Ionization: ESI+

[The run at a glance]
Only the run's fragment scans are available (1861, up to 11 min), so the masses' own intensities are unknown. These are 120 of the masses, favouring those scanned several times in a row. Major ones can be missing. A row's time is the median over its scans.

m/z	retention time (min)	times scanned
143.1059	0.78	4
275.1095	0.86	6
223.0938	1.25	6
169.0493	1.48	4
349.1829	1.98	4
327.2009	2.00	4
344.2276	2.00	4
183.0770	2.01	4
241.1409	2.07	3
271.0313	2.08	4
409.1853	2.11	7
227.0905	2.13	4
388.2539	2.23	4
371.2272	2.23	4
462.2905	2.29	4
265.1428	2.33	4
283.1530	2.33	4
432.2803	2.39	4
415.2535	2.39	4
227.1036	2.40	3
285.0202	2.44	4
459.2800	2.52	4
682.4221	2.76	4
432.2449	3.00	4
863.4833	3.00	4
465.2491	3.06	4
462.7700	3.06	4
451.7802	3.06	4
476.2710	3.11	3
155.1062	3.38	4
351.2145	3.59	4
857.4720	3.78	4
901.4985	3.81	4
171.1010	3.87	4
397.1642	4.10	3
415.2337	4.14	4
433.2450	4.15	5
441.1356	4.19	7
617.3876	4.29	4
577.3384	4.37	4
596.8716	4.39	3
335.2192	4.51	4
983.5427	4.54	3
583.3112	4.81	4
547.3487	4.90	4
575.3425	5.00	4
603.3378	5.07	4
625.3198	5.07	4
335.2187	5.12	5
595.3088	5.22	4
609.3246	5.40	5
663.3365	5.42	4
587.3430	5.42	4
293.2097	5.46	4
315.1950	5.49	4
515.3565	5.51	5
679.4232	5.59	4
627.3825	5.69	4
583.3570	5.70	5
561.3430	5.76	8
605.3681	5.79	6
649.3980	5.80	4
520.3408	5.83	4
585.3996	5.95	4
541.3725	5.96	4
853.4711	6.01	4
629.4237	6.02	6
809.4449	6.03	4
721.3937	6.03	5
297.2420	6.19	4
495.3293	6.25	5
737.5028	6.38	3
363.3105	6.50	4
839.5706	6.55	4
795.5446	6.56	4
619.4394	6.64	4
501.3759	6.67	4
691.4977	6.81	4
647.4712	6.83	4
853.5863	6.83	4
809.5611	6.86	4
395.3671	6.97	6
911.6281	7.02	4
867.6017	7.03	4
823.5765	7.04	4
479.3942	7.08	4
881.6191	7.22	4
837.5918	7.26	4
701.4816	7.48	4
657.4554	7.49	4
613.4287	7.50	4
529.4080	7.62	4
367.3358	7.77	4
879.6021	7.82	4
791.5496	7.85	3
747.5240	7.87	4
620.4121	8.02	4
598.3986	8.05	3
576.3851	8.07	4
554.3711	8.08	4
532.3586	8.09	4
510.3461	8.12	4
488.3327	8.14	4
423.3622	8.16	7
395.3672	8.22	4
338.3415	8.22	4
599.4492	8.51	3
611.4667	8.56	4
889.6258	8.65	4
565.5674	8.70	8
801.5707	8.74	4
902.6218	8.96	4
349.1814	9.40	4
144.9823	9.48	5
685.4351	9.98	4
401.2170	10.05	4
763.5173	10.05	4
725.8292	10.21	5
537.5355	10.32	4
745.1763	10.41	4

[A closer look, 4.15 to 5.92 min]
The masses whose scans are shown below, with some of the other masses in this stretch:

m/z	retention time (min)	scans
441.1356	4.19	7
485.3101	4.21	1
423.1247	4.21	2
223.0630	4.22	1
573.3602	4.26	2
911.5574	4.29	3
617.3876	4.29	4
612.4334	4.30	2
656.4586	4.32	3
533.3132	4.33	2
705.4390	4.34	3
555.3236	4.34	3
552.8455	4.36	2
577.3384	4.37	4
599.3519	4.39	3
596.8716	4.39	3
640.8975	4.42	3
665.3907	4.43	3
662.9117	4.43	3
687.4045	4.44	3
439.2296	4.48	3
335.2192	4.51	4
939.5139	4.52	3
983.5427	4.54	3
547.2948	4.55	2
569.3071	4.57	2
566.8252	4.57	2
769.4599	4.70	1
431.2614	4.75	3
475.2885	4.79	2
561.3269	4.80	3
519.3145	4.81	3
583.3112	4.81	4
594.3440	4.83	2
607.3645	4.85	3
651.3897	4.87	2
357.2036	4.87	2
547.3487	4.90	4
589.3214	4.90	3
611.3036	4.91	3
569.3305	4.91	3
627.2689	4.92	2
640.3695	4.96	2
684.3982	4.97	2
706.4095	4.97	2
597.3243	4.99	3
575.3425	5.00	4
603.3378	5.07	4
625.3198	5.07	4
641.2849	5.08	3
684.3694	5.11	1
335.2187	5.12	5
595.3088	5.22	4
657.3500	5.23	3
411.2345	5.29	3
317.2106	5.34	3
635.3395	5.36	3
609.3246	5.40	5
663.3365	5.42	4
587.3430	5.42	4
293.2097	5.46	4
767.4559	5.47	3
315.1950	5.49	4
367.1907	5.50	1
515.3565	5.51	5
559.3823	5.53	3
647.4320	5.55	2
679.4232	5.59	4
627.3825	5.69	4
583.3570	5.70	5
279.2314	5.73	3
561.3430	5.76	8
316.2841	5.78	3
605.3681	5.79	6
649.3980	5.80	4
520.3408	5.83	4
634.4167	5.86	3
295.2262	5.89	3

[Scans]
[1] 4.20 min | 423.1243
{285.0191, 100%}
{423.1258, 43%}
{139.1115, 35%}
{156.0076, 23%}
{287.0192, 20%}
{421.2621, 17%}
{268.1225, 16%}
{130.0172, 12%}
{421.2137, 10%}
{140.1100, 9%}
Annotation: Fragments with one fitting formula: 139.1115 C9H15O+.

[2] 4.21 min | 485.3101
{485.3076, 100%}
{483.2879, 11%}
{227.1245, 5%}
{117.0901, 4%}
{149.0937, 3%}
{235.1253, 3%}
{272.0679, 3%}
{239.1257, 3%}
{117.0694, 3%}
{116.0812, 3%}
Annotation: Fragments with one fitting formula: 117.0694 C9H9+, 116.0812 C4H10N3O+.

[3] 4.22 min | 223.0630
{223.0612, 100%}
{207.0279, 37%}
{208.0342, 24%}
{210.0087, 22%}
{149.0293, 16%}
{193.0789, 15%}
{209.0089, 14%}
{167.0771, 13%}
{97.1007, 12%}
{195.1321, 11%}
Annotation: Reads as siloxane background ion. A better scan would help confirm this. Estimated probability 0.93.

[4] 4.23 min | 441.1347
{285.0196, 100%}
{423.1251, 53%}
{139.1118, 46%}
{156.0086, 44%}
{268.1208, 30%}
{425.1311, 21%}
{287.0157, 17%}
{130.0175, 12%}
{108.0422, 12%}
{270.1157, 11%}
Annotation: Ion formula probably C19H26ClN4O4S+. Estimated probability 0.61.
Fragment ions: m/z 423.1251 C19H24ClN4O3S+ | m/z 285.0196 C10H10ClN4O2S+ | m/z 270.1157 C13H20NO3S+ | m/z 268.1208 C13H19ClN3O+ | m/z 139.1118 C9H15O+

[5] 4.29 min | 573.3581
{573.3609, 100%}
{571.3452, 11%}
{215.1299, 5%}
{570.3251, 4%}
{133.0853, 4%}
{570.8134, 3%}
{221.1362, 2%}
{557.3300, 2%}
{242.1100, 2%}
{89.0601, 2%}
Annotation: Fragments with one fitting formula: 89.0601 C4H9O2+. Commonly read as 89.0601 (polyethylene glycol unit), though other structures fit.

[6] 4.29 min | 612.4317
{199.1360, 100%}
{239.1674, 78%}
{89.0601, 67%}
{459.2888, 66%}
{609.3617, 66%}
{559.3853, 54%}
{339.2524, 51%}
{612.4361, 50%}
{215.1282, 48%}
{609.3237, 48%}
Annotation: Ion formula probably C30H62NO11+. This ion alone may not settle the call.

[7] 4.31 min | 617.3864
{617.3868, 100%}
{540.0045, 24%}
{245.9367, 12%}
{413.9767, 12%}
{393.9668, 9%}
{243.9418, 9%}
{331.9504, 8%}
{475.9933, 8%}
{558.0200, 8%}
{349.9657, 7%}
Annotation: Ion formula probably C30H58NaO11+. A better scan would help confirm this.

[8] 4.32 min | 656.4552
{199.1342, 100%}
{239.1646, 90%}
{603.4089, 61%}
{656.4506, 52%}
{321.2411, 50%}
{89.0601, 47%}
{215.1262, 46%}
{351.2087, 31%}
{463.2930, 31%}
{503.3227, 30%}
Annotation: Fragments with one fitting formula: 89.0601 C4H9O2+. Commonly read as 89.0601 (polyethylene glycol unit), though other structures fit.

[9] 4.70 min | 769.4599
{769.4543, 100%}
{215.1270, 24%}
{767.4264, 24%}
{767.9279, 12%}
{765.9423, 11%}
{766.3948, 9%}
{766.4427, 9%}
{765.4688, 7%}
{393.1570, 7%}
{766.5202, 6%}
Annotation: Not annotated.

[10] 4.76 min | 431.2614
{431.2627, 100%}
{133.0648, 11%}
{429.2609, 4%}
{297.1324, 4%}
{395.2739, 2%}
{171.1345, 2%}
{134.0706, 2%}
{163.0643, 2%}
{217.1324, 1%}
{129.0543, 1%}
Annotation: Ion formula C20H40NaO8+; adduct and structure open. This ion alone may not settle the call.

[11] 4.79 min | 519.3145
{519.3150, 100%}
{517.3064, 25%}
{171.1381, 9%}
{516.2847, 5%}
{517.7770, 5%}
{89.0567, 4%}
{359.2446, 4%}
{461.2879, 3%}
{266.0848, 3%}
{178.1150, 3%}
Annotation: Ion formula probably C24H48NaO10+. This ion alone may not settle the call.

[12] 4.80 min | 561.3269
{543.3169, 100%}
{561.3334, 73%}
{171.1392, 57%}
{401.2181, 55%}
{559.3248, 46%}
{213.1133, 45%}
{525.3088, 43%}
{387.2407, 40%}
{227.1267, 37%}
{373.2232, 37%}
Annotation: Mass differences fit H2O to 543.3169.

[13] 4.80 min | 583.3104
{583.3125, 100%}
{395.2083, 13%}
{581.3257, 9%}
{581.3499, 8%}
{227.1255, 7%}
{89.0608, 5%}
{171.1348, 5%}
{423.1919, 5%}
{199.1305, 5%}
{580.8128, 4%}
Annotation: No confident match or formula.

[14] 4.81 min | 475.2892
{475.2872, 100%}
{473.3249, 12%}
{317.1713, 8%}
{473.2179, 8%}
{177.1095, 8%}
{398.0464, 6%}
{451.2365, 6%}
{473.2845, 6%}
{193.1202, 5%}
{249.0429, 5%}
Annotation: Unknown.

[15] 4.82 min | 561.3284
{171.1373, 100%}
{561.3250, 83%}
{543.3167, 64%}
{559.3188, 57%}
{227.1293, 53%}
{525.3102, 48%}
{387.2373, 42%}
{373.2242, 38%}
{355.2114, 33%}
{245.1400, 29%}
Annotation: Ion formula C28H49O11+; adduct and structure open. A better scan would help confirm this.

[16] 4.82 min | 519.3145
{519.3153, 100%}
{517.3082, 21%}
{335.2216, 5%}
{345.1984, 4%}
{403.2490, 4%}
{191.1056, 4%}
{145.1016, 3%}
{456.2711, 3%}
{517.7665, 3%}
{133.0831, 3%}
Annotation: Ion formula probably C24H48NaO10+. This ion alone may not settle the call.

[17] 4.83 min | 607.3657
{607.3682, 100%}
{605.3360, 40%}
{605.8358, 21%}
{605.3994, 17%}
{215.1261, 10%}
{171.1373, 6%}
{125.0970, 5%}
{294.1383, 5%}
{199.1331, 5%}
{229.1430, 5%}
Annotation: Ion formula probably C28H56NaO12+. This ion alone may not settle the call.

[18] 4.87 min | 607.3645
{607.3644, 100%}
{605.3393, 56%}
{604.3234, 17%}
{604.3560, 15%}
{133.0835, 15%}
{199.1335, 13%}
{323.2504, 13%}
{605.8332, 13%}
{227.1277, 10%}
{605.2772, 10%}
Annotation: Ion formula probably C28H56NaO12+. This ion alone may not settle the call.

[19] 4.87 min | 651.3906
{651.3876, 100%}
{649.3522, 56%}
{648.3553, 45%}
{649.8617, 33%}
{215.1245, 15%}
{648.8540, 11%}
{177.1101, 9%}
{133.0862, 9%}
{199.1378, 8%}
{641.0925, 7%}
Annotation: Ion formula probably C36H59O8S+. A better scan would help confirm this. Much of the strong signal is not assigned to this ion.

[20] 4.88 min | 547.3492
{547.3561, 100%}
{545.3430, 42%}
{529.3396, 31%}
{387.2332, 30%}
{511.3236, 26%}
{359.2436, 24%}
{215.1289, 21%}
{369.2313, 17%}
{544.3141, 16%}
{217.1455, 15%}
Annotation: Mass differences fit H2O to 529.3396.

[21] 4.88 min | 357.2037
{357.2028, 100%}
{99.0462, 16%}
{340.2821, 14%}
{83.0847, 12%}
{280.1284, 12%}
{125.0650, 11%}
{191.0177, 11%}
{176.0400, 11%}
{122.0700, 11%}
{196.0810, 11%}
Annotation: Ion formula probably C20H30NaO4+. A better scan would help confirm this.

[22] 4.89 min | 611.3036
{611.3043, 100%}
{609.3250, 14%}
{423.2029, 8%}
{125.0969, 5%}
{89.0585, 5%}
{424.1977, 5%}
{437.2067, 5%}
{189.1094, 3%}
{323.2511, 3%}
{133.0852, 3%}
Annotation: Ion formula C29H48NaO12+; adduct and structure open. A better scan would help confirm this.

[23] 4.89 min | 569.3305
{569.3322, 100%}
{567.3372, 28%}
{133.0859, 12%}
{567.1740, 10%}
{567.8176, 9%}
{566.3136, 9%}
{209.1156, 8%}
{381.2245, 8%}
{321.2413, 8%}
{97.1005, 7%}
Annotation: Ion formula probably C30H49O10+. A better scan would help confirm this.

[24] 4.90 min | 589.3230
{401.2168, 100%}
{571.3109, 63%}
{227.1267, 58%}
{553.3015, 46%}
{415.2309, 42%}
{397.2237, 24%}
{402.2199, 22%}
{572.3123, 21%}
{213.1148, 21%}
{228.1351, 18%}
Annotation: Ion formula probably C29H49O12+.
Fragment ions: m/z 571.3109 C29H47O11+ | m/z 553.3015 C29H45O10+ | m/z 415.2309 C21H35O8+ | m/z 401.2168 C20H33O8+ | m/z 227.1267 C12H19O4+

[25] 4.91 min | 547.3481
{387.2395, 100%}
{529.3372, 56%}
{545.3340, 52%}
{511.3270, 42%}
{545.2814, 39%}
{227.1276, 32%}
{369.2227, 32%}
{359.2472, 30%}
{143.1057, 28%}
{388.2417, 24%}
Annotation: Ion formula C28H51O10+; adduct and structure open. A better scan would help confirm this.

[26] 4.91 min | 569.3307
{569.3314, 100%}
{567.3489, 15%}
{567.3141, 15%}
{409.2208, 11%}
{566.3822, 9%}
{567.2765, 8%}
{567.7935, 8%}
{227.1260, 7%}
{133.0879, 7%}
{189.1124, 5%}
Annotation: Ion formula probably C30H49O10+. A better scan would help confirm this.

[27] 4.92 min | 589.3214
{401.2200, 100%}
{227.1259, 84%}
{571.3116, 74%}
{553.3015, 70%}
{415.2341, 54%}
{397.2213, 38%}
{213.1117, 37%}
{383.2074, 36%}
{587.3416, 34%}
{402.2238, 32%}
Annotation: Ion formula C29H49O12+; adduct and structure open. A better scan would help confirm this.

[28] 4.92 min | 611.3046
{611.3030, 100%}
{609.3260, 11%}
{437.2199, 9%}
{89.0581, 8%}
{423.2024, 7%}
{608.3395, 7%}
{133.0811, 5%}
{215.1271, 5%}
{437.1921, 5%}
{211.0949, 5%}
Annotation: Ion formula probably C29H48NaO12+. A better scan would help confirm this.

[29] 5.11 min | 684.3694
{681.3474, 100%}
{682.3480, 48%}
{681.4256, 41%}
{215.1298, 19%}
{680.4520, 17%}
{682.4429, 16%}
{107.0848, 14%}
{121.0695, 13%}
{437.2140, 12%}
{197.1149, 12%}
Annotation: Fragments with one fitting formula: 107.0848 C8H11+.

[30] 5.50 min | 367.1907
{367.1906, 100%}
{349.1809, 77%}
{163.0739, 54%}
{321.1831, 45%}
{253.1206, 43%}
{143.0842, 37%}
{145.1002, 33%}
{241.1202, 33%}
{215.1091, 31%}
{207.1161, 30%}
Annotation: Ion formula probably C23H27O4+.

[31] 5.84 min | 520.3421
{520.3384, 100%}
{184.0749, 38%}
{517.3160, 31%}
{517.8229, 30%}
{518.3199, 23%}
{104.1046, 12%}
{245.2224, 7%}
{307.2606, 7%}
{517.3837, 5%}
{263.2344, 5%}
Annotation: Ion formula C26H51NO7P+; adduct and structure open. A better scan would help confirm this.

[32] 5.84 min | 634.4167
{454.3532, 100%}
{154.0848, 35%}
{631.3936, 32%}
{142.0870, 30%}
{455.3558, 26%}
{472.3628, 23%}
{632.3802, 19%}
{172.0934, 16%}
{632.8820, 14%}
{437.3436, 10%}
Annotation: Mass differences fit C6H10O5 to 472.3628, C6H12O6 to 454.3532.

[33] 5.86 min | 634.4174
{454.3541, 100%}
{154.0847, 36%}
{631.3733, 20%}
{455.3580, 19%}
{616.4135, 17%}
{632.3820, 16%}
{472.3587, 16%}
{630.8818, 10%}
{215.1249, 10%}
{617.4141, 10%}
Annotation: Mass differences fit C6H12O6 to 454.3541.

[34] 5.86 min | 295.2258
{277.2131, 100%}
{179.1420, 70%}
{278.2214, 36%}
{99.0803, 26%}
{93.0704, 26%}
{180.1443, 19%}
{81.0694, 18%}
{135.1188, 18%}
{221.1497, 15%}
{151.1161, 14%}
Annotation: Ion formula C18H31O3+; adduct and structure open. A better scan would help confirm this.

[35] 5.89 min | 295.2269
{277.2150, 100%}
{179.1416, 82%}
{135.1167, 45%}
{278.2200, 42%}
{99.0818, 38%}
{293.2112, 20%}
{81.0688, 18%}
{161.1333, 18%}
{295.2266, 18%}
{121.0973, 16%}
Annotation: C18H31O3+; most likely C18H30O3 as [M+H]+. No structure assigned.

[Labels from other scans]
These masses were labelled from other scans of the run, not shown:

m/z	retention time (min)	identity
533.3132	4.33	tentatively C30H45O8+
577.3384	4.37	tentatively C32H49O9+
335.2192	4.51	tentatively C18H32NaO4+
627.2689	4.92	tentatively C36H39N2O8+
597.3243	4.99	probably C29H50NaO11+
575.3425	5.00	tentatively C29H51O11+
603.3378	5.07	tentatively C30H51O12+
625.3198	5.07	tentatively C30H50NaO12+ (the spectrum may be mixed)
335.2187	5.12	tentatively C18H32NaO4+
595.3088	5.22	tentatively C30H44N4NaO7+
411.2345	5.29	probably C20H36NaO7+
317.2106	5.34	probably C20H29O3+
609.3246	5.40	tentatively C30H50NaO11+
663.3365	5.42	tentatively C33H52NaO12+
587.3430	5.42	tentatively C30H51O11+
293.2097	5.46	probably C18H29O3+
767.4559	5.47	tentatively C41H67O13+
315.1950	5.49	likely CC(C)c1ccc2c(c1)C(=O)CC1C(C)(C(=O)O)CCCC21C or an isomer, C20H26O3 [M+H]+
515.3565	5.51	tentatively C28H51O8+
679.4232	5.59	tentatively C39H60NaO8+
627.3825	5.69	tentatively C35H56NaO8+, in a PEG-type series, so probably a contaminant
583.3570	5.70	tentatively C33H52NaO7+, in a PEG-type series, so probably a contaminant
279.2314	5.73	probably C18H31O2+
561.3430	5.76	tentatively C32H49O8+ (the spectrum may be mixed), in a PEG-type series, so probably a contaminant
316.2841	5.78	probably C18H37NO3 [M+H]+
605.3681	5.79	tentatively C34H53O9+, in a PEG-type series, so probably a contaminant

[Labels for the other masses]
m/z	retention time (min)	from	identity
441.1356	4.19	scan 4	tentatively C19H26ClN4O4S+
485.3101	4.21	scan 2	not assigned
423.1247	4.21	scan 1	not assigned
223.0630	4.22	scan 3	probably a siloxane background ion
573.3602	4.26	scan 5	not assigned
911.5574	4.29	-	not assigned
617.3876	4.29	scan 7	tentatively C30H58NaO11+
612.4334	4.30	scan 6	tentatively C30H62NO11+
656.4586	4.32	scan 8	not assigned
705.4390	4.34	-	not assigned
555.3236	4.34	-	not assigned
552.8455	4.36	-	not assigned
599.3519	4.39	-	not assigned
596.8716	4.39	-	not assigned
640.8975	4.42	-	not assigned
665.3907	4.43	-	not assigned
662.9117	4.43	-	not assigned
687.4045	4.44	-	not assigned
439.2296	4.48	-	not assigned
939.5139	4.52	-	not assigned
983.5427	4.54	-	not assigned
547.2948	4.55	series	likely an ethoxylated polymer, in a series 44.026 Da apart in neutral mass
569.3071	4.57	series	likely an ethoxylated polymer, in a series 44.026 Da apart in neutral mass
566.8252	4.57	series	likely an ethoxylated polymer, in a series 44.026 Da apart in neutral mass
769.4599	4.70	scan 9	not assigned
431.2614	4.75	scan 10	probably C20H40NaO8+
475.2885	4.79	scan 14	not assigned
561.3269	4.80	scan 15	probably C28H49O11+
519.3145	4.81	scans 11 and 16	tentatively C24H48NaO10+
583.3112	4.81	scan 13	not assigned
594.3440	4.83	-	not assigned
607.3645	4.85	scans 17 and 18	tentatively C28H56NaO12+
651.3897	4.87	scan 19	tentatively C36H59O8S+ (the spectrum may be mixed)
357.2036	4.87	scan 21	tentatively C20H30NaO4+
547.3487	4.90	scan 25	probably C28H51O10+
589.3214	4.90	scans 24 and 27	tentatively C29H49O12+
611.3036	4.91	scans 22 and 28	probably C29H48NaO12+
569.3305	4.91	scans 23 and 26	tentatively C30H49O10+
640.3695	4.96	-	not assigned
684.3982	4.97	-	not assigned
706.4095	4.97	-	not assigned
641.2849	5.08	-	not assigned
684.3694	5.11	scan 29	not assigned
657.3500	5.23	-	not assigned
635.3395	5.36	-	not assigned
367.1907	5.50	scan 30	tentatively C23H27O4+
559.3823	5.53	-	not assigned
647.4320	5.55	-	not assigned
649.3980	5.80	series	likely an ethoxylated polymer, in a series 44.026 Da apart in neutral mass
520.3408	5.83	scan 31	probably C26H51NO7P+
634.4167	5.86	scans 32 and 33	not assigned
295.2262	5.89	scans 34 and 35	probably C18H30O3 [M+H]+